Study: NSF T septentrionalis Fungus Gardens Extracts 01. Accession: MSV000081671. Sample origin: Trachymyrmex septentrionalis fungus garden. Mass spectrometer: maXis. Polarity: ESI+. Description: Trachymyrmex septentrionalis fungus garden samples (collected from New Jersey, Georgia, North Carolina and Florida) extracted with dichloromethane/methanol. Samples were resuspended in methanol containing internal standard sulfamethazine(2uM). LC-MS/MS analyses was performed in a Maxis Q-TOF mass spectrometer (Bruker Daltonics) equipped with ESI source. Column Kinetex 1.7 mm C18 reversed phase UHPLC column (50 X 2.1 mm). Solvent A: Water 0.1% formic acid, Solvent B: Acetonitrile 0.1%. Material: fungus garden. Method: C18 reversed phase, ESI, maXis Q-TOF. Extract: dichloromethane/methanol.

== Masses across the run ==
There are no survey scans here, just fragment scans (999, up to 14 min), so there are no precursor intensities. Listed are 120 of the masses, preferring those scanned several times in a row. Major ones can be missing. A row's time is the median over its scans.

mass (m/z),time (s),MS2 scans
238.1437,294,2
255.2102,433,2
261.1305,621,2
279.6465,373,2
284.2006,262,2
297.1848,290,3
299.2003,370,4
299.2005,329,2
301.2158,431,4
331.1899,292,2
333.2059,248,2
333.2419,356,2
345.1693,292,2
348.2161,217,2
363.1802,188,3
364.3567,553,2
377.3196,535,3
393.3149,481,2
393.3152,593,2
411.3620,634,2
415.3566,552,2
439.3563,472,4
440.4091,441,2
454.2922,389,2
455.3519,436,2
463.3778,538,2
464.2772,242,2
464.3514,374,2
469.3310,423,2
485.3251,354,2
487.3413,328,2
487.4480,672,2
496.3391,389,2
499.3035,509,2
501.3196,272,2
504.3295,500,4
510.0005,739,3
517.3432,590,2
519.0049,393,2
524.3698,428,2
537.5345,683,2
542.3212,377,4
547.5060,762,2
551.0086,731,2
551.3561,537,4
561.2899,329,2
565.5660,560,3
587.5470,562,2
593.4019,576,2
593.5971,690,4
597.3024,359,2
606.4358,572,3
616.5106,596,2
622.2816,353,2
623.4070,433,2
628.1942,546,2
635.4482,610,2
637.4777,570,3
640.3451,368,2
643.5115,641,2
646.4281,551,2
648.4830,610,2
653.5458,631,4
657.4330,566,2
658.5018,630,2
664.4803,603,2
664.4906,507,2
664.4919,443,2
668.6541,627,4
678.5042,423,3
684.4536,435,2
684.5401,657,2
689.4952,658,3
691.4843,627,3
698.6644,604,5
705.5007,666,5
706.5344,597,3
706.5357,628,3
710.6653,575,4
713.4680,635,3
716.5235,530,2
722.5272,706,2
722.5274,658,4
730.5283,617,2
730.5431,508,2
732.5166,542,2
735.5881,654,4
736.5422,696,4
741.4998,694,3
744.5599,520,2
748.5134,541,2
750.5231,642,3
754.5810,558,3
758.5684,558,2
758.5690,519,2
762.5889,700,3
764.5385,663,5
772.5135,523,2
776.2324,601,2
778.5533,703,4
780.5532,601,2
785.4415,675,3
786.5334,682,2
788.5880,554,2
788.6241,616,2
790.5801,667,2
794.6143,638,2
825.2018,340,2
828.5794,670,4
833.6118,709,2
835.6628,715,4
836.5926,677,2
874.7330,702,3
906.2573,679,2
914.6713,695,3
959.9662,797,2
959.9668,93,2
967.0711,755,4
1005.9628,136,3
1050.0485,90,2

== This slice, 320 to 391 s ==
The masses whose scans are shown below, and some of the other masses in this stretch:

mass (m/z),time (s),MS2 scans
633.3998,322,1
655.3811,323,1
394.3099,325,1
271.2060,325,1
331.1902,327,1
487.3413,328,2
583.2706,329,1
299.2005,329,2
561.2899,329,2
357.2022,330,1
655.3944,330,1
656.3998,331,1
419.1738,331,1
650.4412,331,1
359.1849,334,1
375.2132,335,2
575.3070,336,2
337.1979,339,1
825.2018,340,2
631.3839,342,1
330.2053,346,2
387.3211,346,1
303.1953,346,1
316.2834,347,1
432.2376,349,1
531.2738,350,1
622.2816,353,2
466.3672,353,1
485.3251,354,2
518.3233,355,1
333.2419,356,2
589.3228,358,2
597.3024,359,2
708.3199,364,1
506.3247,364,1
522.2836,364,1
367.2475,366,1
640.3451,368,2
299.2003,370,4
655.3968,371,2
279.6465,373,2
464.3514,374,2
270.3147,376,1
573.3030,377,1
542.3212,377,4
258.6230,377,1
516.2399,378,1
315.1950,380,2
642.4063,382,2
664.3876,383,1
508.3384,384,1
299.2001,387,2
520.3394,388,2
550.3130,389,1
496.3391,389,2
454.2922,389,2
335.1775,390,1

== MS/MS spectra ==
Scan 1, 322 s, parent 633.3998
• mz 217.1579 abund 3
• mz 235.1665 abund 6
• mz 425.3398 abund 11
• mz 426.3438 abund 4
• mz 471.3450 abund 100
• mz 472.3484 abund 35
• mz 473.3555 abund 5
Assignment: [M+H]+ of C36H56O9; a weak lead is CC1(C(=O)OC2OC(CO)C(O)C(O)C2O)CCC2(C)CCC3(C)C(=CC(=O)C4C5(C)CCC(O)C(C)(C)C5CCC43C)C2C1 or something close to it. Class: Prenol lipids.
Possible structures for C36H56O9 [M+H]+ (probability):
  CC1(C(=O)OC2OC(CO)C(O)C(O)C2O)CCC2(C)CCC3(C)C(=CC(=O)C4C5(C)CCC(O)C(C)(C)C5CCC43C)C2C1, p=25%
  CC1(C)CCC2(C(=O)OC3OC(CO)C(O)C(O)C3O)CCC3(C)C(=CC(=O)C4C5(C)CCC(O)C(C)(C)C5CCC43C)C2C1, p=14%
  none of these, p=61%
Peak formulas, by exact mass:
  471.3450 = C30H47O4+
  425.3398 = C29H45O2+

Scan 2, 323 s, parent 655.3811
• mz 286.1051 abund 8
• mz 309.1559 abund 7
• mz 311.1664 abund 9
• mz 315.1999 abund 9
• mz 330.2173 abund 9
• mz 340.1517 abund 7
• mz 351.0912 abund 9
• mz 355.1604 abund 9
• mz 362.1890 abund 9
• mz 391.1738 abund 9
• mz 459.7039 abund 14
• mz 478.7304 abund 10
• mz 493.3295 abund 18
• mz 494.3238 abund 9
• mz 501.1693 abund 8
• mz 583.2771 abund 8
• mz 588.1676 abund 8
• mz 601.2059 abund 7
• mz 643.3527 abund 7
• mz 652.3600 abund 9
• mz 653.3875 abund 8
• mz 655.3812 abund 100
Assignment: Appears at about the same time as scan 1, and together they fit one molecule, C36H56O9, as [M+H]+ there and [M+Na]+ here. That would make the ion C36H56NaO9+.

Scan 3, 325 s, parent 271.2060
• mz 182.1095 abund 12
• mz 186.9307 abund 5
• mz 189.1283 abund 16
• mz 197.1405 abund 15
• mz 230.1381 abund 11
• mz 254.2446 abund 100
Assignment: Best ion formula, uncertain: C19H27O+. This scan alone may not settle the call. Much of the strong signal is not assigned to this ion.

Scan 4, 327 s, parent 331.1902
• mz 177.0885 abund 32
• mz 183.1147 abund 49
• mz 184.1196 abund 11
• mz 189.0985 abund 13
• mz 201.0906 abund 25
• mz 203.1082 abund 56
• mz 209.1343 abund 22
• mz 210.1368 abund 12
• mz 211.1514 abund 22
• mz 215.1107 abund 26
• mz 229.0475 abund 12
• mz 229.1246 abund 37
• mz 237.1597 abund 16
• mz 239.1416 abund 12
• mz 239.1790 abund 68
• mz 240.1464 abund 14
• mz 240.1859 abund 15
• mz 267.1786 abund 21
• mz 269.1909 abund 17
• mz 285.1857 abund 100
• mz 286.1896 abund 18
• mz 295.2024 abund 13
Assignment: C20H27O4+; most likely C20H26O4 as [M+H]+. No structure assigned.

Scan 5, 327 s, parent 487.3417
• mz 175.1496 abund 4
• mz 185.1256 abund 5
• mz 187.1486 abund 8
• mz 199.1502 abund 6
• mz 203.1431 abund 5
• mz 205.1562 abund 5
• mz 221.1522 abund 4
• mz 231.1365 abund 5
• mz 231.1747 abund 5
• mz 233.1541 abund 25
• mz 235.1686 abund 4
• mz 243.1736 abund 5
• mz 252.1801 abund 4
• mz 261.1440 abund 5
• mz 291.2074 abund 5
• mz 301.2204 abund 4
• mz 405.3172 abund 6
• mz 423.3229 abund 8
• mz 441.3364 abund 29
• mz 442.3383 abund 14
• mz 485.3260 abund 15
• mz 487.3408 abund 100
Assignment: C30H47O5+; most likely C30H46O5 as [M+H]+. No structure assigned.

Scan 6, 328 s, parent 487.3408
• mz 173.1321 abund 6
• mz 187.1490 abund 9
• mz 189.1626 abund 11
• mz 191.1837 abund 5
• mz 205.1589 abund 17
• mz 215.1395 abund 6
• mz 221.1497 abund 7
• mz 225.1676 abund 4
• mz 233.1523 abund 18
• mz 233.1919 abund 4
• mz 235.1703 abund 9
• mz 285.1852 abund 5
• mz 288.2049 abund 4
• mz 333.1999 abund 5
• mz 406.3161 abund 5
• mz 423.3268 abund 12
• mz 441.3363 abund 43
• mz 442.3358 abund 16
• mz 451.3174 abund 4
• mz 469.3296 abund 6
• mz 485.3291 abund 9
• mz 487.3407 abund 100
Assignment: The ion is C30H47O5+.
Peak formulas, by exact mass:
  487.3407 = C30H47O5+ (precursor)
  469.3296 = C30H45O4+
  441.3363 = C29H45O3+
  423.3268 = C29H43O2+
  285.1852 = C19H25O2+
  233.1523 = C15H21O2+
  205.1589 = C14H21O+
  173.1321 = C13H17+

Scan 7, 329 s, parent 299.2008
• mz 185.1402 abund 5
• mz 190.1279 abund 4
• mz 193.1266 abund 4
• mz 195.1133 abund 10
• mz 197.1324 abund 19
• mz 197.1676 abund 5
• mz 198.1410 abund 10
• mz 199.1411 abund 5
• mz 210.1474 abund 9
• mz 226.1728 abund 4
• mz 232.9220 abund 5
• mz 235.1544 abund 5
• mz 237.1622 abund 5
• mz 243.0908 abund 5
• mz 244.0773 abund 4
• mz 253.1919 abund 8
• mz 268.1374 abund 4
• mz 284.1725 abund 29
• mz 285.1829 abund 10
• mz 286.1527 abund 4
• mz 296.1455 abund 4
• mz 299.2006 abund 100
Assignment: Best ion formula, uncertain: C20H27O2+.

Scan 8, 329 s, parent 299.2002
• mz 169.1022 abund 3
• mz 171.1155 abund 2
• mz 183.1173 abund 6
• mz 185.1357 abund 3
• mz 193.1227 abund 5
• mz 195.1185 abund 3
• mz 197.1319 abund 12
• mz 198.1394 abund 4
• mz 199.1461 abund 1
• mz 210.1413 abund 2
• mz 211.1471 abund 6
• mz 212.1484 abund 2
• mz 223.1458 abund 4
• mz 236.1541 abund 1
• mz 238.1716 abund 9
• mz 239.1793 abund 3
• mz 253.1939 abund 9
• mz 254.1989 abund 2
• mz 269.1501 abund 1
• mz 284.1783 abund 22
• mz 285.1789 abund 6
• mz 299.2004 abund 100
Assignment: The ion is C20H27O2+. This scan alone may not settle the call.
Peak formulas, by exact mass:
  299.2004 = C20H27O2+ (precursor)
  253.1939 = C19H25+
  239.1793 = C18H23+
  238.1716 = C18H22+•
  211.1471 = C16H19+
  198.1394 = C15H18+•
  197.1319 = C15H17+
  193.1227 = C12H17O2+
  183.1173 = C14H15+

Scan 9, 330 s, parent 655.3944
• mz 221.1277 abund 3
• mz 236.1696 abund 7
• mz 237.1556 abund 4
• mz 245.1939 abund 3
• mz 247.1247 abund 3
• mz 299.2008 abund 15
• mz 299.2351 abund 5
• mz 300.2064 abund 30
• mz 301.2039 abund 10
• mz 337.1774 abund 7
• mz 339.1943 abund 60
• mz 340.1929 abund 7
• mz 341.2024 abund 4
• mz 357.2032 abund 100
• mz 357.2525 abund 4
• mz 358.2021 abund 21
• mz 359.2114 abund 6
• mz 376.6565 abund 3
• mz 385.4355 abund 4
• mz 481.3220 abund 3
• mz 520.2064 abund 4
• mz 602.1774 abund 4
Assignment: Best ion formula, uncertain: C40H56NaO6+. Another ion of the same compound would help confirm this.
Peak formulas, by exact mass:
  357.2032 = C20H30NaO4+
  337.1774 = C20H26NaO3+
  300.2064 = C18H29NaO2+•
  299.2351 = C19H32NaO+
  299.2008 = C20H27O2+

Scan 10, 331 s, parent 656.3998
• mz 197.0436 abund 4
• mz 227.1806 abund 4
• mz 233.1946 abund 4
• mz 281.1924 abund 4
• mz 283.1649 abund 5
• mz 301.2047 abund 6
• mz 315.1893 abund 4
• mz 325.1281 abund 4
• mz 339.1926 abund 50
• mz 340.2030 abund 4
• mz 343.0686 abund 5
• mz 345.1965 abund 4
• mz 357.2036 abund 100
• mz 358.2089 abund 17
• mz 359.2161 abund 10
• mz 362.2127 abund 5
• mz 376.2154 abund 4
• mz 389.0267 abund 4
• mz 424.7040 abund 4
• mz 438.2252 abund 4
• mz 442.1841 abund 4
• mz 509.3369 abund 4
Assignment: Best ion formula, uncertain: C35H54N5O7+.
Peak formulas, by exact mass:
  509.3369 = C31H45N2O4+
  362.2127 = C24H28NO2+
  357.2036 = C20H27N3O3+•
  345.1965 = C23H25N2O+
  339.1926 = C17H27N2O5+
  283.1649 = C14H23N2O4+
  197.0436 = C9H9O5+

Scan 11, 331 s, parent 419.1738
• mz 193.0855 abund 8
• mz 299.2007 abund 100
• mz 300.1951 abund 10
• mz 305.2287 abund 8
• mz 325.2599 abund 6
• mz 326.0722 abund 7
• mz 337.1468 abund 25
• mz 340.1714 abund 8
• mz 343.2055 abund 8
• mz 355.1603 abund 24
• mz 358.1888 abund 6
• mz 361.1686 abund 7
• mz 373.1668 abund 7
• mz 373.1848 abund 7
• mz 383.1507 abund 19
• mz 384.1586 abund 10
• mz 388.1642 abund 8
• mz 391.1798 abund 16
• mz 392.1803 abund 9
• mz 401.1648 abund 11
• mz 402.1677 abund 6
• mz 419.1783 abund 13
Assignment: Neutral losses: H2O to 401.1648, CO to 391.1798. No formula scored well. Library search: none.

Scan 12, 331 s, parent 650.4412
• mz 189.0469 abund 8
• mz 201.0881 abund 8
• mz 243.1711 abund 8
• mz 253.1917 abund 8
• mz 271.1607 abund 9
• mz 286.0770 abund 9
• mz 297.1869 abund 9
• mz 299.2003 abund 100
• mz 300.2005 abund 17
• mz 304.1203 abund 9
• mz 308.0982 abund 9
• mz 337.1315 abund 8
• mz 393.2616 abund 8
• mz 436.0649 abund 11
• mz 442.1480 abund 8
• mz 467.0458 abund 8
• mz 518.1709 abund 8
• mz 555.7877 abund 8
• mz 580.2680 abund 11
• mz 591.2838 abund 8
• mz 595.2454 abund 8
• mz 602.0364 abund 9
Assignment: Best ion formula, uncertain: C40H60NO6+.
Peak formulas, by exact mass:
  393.2616 = C23H37O5+
  299.2003 = C20H27O2+

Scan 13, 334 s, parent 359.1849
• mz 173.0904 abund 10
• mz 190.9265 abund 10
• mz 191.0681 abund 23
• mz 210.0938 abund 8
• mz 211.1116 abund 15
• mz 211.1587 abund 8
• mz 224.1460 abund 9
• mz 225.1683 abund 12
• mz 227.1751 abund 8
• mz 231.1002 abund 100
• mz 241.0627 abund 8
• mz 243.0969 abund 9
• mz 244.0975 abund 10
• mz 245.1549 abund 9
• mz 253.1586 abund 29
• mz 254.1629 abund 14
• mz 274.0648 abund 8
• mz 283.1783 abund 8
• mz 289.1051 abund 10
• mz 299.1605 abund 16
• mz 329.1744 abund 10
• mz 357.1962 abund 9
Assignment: The ion is C21H27O5+.
Peak formulas, by exact mass:
  329.1744 = C20H25O4+
  253.1586 = C18H21O+
  231.1002 = C14H15O3+
  211.1116 = C15H15O+

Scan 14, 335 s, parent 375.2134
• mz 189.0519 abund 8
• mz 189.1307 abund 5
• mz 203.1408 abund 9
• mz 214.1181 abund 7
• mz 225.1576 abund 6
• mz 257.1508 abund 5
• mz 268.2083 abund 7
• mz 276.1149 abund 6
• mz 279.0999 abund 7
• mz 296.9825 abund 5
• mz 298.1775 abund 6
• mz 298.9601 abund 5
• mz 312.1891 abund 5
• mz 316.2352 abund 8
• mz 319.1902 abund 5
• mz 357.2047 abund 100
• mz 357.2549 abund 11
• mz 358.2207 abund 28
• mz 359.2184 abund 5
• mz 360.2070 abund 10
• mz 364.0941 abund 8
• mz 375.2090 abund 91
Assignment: No formula scored well. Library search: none.

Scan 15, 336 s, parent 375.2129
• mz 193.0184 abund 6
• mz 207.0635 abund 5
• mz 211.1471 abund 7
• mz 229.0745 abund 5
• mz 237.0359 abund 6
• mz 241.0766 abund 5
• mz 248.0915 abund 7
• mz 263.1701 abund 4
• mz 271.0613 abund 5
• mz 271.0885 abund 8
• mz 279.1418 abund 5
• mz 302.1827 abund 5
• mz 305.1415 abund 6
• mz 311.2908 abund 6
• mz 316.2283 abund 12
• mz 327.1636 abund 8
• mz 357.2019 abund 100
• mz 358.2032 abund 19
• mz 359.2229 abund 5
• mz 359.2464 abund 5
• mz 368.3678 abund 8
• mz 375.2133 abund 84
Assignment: C20H32NaO5+; most likely C20H32O5 as [M+Na]+. No structure assigned. This scan alone may not settle the call.
Possible structures for C20H32O5 [M+Na]+ (probability):
  Prostaglandin E2, CCCCCC(O)C=CC1C(O)CC(=O)C1CC=CCCCC(=O)O, p=19%
  PGI2, CCCCCC(O)C=CC1C(O)CC2OC(=CCCCC(=O)O)CC21, p=11%
  PGD2 (LMFA03010004), CCCCCC(O)C=CC1C(=O)CC(O)C1CC=CCCCC(=O)O, p=8%
  Prostaglandin H2, CCCCCC(O)C=CC1C2CC(OO2)C1CC=CCCCC(=O)O, p=3%
  none of these, p=59%
Peak formulas, by exact mass:
  375.2133 = C20H32NaO5+ (precursor)
  357.2019 = C20H30NaO4+
  207.0635 = C9H12NaO4+

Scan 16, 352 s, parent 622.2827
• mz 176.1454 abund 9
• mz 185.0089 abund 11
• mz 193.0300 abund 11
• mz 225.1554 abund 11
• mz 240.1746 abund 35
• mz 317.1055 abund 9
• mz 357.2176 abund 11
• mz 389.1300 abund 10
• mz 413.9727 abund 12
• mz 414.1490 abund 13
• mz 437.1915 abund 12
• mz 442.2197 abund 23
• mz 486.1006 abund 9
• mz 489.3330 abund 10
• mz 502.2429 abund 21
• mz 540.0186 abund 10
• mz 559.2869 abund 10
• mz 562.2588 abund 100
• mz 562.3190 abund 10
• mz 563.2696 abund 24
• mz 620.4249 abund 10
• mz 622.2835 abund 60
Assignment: Best ion formula, uncertain: C29H45NNaO12+. This scan alone may not settle the call.

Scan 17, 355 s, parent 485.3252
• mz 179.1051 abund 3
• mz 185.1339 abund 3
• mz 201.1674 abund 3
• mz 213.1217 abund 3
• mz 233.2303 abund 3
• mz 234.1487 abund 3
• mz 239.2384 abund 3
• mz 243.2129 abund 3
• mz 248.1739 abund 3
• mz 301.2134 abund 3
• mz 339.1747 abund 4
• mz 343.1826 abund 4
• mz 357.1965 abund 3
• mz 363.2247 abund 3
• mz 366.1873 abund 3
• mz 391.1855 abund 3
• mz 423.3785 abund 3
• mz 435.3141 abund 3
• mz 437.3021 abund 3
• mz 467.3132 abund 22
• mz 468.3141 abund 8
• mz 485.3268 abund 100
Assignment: Best ion formula, uncertain: C30H45O5+.

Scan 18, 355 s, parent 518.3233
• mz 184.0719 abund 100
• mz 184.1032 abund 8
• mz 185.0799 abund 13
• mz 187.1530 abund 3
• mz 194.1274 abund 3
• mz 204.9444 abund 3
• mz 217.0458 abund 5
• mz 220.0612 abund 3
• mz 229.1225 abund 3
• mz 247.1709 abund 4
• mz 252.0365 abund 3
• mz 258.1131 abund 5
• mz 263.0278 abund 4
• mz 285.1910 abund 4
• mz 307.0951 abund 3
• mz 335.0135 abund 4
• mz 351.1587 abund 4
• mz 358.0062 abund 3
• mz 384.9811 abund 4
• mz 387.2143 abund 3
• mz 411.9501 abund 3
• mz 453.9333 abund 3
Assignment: The ion is C26H49NO7P+. Class: Glycerophospholipids.
Peak formulas, by exact mass:
  258.1131 = C15H16NO3+
  185.0799 = C9H13O4+

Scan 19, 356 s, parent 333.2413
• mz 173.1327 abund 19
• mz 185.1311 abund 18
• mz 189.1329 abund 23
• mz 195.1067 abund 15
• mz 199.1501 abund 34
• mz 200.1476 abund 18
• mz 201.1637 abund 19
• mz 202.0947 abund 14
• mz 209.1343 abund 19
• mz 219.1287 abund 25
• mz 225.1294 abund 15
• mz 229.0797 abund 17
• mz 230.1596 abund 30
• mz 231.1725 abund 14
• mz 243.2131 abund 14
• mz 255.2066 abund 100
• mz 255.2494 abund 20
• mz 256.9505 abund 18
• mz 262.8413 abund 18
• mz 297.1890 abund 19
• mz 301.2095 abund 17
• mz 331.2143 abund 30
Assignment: The ion is C21H33O3+. This scan alone may not settle the call. Much of the strong signal is not assigned to this ion.

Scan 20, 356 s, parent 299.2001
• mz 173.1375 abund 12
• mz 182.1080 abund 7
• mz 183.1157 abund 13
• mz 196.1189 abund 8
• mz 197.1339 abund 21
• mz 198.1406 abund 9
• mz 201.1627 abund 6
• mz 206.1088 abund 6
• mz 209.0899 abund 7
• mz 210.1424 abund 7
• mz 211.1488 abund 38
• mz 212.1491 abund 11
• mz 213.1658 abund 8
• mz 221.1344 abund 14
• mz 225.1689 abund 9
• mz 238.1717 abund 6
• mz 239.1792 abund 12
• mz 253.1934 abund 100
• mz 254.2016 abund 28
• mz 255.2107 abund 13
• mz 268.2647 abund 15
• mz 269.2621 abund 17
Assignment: The ion is C20H27O2+. This scan alone may not settle the call.

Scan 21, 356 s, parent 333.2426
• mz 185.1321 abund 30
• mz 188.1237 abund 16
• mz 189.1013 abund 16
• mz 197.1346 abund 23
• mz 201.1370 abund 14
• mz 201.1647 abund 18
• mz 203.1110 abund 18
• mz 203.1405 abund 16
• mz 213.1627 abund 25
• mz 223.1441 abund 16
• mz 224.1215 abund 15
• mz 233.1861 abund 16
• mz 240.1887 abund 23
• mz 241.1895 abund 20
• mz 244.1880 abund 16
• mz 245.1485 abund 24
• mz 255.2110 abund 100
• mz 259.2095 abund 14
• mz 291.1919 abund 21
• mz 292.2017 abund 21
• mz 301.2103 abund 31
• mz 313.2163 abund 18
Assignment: The ion is C21H33O3+. Much of the strong signal is not assigned to this ion.

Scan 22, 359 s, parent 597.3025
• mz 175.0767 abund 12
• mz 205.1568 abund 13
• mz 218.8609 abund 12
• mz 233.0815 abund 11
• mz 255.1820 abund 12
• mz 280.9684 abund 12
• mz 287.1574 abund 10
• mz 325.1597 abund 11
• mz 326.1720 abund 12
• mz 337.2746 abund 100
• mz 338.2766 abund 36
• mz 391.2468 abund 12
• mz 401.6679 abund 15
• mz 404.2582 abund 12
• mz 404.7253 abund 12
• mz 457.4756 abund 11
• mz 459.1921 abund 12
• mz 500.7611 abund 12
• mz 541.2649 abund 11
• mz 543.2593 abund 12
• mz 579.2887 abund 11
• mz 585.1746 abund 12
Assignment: Best ion formula, uncertain: C27H50O12P+. This scan alone may not settle the call.

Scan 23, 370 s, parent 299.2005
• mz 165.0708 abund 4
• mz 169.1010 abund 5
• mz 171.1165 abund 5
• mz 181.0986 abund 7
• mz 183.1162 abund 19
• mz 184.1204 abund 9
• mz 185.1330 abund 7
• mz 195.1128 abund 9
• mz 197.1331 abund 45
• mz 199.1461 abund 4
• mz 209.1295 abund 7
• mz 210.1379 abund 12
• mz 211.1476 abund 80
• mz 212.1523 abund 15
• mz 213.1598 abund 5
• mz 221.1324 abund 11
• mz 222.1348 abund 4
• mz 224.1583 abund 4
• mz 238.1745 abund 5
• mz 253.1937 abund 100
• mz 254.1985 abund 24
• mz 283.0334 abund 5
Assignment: The ion is C20H27O2+.
Peak formulas, by exact mass:
  253.1937 = C19H25+
  221.1324 = C17H17+
  211.1476 = C16H19+
  197.1331 = C15H17+
  185.1330 = C14H17+
  183.1162 = C14H15+
  171.1165 = C13H15+
  169.1010 = C13H13+

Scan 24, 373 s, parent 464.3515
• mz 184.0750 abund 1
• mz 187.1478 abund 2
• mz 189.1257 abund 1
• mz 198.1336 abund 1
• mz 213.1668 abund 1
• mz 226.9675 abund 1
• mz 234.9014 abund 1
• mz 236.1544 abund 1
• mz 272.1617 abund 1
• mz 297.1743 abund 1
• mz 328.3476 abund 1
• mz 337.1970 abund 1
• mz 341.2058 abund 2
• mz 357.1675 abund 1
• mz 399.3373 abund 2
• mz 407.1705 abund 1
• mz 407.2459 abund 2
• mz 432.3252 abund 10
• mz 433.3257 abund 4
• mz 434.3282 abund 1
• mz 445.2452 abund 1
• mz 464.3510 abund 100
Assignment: Best ion formula, uncertain: C31H46NO2+.

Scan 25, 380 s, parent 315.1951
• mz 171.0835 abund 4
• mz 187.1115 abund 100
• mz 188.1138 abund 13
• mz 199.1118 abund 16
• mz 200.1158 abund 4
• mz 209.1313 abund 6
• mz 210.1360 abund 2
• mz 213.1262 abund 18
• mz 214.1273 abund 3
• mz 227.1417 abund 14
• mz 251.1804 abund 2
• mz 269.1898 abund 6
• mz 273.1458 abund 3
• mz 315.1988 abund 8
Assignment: Neutral formula C20H26O3 ([M+H]+); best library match 1,4a-dimethyl-9-oxo-7-propan-2-yl-3,4,10,10a-tetrahydro-2H-phenanthrene-1-carboxylic acid, SMILES CC(C)c1ccc2c(c1)C(=O)CC1C(C)(C(=O)O)CCCC21C.
Peak formulas, by exact mass:
  315.1988 = C20H27O3+ (precursor)
  269.1898 = C19H25O+
  251.1804 = C19H23+
  227.1417 = C16H19O+
  213.1262 = C15H17O+
  209.1313 = C16H17+
  199.1118 = C14H15O+
  187.1115 = C13H15O+

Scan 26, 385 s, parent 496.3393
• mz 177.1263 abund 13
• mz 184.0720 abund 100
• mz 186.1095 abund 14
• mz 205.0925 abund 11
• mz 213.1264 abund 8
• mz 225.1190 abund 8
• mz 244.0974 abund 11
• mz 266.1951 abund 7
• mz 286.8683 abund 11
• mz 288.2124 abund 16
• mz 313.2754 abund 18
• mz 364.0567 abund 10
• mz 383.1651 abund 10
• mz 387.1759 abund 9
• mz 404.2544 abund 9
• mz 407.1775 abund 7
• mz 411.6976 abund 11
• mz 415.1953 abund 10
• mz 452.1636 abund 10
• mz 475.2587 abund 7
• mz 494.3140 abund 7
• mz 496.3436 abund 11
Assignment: The ion is C24H51NO7P+.
Peak formulas, by exact mass:
  496.3436 = C24H51NO7P+ (precursor)
  313.2754 = C22H35N+•
  213.1264 = C15H17O+
  177.1263 = C12H17O+

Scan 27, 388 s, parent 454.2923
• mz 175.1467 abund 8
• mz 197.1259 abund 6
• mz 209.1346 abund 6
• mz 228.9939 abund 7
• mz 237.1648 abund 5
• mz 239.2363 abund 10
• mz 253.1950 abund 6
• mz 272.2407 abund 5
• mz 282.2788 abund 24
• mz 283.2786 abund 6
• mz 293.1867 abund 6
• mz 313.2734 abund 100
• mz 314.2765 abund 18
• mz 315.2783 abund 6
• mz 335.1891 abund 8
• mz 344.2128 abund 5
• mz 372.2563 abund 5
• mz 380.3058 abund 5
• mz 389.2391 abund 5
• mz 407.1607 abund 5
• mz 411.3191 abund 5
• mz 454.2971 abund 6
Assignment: lysophosphatidylethanolamine; LPE 16:0; C21H44NO7P; [M+H]+.
Peak formulas, by exact mass:
  454.2971 = C21H45NO7P+ (precursor)
  313.2734 = C19H37O3+
  293.1867 = C14H30O4P+
  282.2788 = C18H36NO+
  239.2363 = C16H31O+

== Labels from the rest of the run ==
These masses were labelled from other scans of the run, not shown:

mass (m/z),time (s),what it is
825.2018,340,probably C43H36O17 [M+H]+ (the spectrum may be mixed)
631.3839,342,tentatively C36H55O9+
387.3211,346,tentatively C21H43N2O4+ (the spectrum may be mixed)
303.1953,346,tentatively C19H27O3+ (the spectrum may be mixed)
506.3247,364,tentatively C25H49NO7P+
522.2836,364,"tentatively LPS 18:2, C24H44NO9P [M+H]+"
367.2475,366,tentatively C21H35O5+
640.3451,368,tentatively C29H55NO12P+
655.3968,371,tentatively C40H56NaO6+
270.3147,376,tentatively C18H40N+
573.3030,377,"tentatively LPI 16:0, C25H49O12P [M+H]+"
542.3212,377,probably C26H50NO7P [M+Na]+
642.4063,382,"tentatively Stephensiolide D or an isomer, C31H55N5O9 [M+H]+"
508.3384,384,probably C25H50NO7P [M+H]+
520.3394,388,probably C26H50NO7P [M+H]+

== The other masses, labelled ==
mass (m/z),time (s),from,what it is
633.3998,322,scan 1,"tentatively CC1(C(=O)OC2OC(CO)C(O)C(O)C2O)CCC2(C)CCC3(C)C(=CC(=O)C4C5(C)CCC(O)C(C)(C)C5CCC43C)C2C1 or an isomer, C36H56O9 [M+H]+"
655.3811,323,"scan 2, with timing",probably [M+Na]+ of the molecule that gives 633.3998 (C36H56O9)
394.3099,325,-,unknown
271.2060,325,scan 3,tentatively C19H27O+ (the spectrum may be mixed)
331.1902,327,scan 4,probably C20H26O4 [M+H]+
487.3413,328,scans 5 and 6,probably C30H46O5 [M+H]+
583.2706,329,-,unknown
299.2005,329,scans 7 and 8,tentatively C20H27O2+
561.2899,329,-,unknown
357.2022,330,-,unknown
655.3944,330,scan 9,tentatively C40H56NaO6+
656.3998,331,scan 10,tentatively C35H54N5O7+
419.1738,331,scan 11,unknown
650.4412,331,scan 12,tentatively C40H60NO6+
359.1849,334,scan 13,C21H27O5+
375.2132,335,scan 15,probably C20H32O5 [M+Na]+
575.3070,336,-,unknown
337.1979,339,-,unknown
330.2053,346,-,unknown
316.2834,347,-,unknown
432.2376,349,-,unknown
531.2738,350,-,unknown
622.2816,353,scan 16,tentatively C29H45NNaO12+
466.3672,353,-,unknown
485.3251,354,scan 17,tentatively C30H45O5+
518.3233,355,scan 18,C26H49NO7P+
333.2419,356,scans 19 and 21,probably C21H33O3+ (the spectrum may be mixed)
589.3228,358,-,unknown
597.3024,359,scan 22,tentatively C27H50O12P+
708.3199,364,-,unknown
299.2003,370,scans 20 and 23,probably C20H27O2+
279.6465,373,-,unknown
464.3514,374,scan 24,tentatively C31H46NO2+
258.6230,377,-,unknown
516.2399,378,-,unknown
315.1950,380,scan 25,"putatively 1,4a-dimethyl-9-oxo-7-propan-2-yl-3,4,10,10a-tetrahydro-2H-phenanthrene-1-carboxylic acid, C20H26O3 [M+H]+"
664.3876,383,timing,probably [M+Na]+ of the molecule that gives 642.4063 (tentatively Stephensiolide D or an isomer)
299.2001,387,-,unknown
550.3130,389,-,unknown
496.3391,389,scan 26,C24H51NO7P+
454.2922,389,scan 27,"LPE 16:0, C21H44NO7P [M+H]+"
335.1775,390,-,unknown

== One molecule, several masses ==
- At 322 s, 2 masses probably come from one molecule, tentatively CC1(C(=O)OC2OC(CO)C(O)C(O)C2O)CCC2(C)CCC3(C)C(=CC(=O)C4C5(C)CCC(O)C(C)(C)C5CCC43C)C2C1 or an isomer (C36H56O9): 633.3998 [M+H]+ and 655.3811 [M+Na]+.
- At 382 s, 2 masses probably come from one molecule, tentatively Stephensiolide D or an isomer (C31H55N5O9): 642.4063 [M+H]+ and 664.3876 [M+Na]+.